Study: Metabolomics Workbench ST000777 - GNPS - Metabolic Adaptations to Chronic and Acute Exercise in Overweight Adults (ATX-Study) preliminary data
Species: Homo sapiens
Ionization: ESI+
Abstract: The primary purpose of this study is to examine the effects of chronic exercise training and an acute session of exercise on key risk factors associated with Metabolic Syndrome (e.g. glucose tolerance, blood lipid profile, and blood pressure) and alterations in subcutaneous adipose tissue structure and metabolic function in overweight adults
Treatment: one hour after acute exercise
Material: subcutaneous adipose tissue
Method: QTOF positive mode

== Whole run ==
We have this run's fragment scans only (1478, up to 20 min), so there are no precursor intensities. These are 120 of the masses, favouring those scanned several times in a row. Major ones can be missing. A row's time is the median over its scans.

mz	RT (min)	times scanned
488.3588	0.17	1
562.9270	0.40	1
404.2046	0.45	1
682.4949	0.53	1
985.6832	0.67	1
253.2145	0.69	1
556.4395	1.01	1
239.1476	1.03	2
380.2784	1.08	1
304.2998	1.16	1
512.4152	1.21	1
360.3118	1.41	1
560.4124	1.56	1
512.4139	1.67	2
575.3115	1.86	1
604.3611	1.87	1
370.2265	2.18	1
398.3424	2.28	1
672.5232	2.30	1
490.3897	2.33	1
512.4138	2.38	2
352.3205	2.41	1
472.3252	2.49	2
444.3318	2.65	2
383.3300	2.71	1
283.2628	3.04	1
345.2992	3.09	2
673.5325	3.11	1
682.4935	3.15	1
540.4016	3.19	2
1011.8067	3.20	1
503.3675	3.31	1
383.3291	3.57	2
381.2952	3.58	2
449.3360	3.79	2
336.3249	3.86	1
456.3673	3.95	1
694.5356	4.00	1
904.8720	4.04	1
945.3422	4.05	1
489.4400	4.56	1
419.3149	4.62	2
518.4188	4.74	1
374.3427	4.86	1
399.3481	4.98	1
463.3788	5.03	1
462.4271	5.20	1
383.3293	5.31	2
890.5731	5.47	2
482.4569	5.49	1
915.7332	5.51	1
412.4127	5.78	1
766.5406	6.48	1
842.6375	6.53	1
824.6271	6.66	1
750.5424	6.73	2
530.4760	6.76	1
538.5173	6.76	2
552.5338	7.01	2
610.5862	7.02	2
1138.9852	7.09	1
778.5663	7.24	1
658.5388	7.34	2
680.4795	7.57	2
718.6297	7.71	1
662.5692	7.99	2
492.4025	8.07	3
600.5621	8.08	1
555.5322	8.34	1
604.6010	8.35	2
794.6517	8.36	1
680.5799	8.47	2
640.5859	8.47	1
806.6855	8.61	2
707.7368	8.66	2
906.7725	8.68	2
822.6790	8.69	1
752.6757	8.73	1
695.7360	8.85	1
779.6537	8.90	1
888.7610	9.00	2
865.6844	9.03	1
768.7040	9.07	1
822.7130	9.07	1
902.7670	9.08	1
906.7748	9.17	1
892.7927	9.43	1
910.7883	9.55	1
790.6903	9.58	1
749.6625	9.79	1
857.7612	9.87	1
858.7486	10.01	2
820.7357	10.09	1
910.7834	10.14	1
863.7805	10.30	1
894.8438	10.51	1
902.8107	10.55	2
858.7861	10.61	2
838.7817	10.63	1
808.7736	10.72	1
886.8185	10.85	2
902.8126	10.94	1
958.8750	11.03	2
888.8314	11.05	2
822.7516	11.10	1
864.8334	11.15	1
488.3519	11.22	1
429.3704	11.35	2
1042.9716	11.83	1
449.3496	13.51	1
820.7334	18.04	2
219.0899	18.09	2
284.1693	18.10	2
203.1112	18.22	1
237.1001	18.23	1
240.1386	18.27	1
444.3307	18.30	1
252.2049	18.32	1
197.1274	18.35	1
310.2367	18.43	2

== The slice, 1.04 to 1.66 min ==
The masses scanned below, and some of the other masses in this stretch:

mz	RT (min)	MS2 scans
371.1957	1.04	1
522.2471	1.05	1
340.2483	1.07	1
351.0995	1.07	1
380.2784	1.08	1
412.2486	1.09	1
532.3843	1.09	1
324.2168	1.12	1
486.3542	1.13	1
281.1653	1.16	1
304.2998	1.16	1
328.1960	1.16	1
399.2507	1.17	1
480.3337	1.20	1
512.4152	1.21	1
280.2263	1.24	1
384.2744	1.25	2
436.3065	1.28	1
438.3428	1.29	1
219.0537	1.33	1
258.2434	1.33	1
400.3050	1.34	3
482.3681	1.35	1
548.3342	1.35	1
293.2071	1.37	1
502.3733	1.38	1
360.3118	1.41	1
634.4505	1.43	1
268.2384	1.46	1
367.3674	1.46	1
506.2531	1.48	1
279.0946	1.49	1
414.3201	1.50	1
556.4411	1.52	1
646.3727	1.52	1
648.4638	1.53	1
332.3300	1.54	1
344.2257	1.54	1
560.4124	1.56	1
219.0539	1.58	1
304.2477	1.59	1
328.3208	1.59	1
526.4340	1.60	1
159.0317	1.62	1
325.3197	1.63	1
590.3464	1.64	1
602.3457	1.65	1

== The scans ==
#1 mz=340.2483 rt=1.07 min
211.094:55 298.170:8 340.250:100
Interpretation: Tentative composition C19H34NO4+. A better scan would help confirm this.

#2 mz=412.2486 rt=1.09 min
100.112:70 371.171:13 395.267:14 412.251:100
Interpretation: Tentative composition C25H34NO4+. A better scan would help confirm this. (p = 0.50).
Annotated peaks:
100.112: C6H14N+
412.251: precursor

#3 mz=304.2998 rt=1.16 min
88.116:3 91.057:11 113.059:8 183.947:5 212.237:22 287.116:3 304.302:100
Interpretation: Tentative composition C21H38N+. A better scan would help confirm this.

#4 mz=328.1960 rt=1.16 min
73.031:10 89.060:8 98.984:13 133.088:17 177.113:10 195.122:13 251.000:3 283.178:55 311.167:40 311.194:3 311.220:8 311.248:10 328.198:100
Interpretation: Tentative composition C13H30NO8+. A better scan would help confirm this.

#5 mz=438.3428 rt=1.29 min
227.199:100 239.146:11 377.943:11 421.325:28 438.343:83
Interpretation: Ranked ion formulas (unconfirmed): C22H48NO7+, score 0.08.

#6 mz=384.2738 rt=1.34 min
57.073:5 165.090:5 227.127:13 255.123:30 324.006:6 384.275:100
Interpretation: Ranked ion formulas (unconfirmed): C21H38NO5+, score 0.67. The first would be C21H37NO5 as [M+H]+. Assuming C21H38NO5+: peaks explained: 255.123 C13H19O5+, 227.127 C12H19O4+, 165.090 C10H13O2+.

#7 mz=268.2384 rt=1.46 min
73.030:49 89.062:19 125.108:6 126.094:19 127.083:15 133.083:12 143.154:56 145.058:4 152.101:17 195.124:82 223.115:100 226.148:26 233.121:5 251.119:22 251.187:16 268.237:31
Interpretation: Low-mass fragments fit 143.154 C8H19N2+, 125.108 C7H13N2+.

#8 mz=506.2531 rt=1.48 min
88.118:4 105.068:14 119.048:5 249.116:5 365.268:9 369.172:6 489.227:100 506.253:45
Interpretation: Tentative composition C30H36NO6+. (p = 0.57).
Annotated peaks:
489.227: C30H33O6+ (NH3 lost)
506.253: precursor

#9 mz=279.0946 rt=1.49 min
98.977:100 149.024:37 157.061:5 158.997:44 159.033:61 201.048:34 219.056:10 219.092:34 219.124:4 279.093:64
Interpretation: Reads as metal adduct ion. (p = 0.62)

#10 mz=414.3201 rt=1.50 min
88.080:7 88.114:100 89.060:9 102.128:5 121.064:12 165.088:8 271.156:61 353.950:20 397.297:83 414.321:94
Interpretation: Low-mass fragments fit 102.128 C6H16N+, 89.060 C4H9O2+.

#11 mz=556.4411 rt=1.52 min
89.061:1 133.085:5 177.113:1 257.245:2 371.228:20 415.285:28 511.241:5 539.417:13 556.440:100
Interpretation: The ion is C28H62NO9+. (p = 0.92). Class: Organooxygen compounds. A better scan would help confirm this.
Annotated peaks:
133.085: C6H13O3+
177.113: C8H17O4+
371.228: C16H35O9+
539.417: C28H59O9+ (NH3 lost)
556.440: precursor

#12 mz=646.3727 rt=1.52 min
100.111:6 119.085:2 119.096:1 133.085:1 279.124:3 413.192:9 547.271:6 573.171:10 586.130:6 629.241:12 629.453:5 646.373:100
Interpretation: Low-mass fragments fit 119.085 C9H11+, 100.111 C6H14N+.

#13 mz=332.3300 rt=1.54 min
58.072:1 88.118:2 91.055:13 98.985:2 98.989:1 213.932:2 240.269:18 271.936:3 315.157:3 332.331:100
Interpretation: [M]+ of C23H42N; a weak lead is Benzyl-dimethyl-tetradecylammonium, CCCCCCCCCCCCCC[N+](C)(C)Cc1ccccc1 or something close to it. (p = 0.55). Class: Benzene and substituted derivatives.
Annotated peaks:
91.055: C7H7+
240.269: C16H34N+ (C7H8 lost)
332.331: precursor

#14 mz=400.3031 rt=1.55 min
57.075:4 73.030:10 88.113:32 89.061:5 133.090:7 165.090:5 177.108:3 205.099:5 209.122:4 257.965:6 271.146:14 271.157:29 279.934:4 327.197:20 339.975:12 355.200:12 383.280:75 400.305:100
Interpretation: Low-mass fragments fit 89.061 C4H9O2+, 88.113 C5H14N+.

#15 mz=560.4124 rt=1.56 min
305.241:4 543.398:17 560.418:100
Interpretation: The ion is C30H58NO8+. A better scan would help confirm this.

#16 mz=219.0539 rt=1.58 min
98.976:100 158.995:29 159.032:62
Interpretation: Reads as metal adduct ion. (p = 0.60)

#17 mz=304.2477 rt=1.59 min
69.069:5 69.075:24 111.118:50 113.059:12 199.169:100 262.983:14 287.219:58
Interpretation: Likely 2,2,4-Trimethyl-1,3-pentadienol diisobutyrate, CC(C)C(=O)OCC(C)(C)C(OC(=O)C(C)C)C(C)C (C16H30O4, [M+NH4]+). (p = 0.87).
Annotated peaks:
69.069: C5H9+
111.118: C8H15+
113.059: C6H9O2+
199.169: C12H23O2+
Chance of each structure for C16H30O4 [M+NH4]+:
2,2,4-Trimethyl-1,3-pentadienol diisobutyrate, CC(C)C(=O)OCC(C)(C)C(OC(=O)C(C)C)C(C)C, p=0.87
not listed, p=0.13

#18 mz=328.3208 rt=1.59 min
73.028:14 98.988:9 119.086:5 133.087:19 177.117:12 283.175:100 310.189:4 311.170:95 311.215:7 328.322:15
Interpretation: Tentative composition C20H42NO2+. Much of the strong signal is not assigned to this ion.

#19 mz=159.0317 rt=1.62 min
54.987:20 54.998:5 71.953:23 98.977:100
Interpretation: Reads as inorganic or metal-containing ion. (p = 0.80)

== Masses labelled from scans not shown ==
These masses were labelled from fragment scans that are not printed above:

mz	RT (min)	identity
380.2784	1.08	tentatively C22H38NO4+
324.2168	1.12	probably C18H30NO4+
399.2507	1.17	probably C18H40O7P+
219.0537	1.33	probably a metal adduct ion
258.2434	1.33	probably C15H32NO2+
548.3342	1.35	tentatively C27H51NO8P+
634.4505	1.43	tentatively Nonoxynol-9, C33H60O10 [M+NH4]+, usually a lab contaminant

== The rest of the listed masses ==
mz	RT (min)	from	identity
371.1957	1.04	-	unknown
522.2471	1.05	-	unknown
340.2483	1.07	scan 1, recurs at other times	tentatively C19H34NO4+ (perhaps background, or a peak's tail)
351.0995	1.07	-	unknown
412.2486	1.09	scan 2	tentatively C25H34NO4+
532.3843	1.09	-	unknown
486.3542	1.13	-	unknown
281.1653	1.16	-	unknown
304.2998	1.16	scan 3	tentatively C21H38N+
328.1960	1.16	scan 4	tentatively C13H30NO8+
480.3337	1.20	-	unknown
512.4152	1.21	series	likely a PEG-type polymer or detergent, one of a series with steps of C2H4O
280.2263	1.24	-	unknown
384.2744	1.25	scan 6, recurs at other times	unknown (perhaps background, or a peak's tail)
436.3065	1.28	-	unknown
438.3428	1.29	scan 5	unknown
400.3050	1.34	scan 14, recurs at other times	unknown (perhaps background, or a peak's tail)
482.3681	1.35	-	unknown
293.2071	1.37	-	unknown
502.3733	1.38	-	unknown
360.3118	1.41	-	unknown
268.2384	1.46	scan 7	unknown
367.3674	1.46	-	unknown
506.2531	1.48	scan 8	tentatively C30H36NO6+
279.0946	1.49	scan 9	probably a metal adduct ion
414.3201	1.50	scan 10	unknown
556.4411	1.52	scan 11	probably C28H62NO9+, in a PEG-type series, so probably a contaminant
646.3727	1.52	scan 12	unknown
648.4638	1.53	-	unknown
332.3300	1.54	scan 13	tentatively Benzyl-dimethyl-tetradecylammonium or an isomer, C23H42N [M]+, usually a lab contaminant
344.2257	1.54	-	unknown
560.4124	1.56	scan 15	probably C30H58NO8+
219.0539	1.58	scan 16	probably a metal adduct ion
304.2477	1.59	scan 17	likely 2,2,4-Trimethyl-1,3-pentadienol diisobutyrate, C16H30O4 [M+NH4]+, usually a lab contaminant
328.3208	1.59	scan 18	tentatively C20H42NO2+ (the spectrum may be mixed)
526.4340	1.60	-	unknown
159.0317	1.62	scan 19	probably an inorganic or metal-containing ion
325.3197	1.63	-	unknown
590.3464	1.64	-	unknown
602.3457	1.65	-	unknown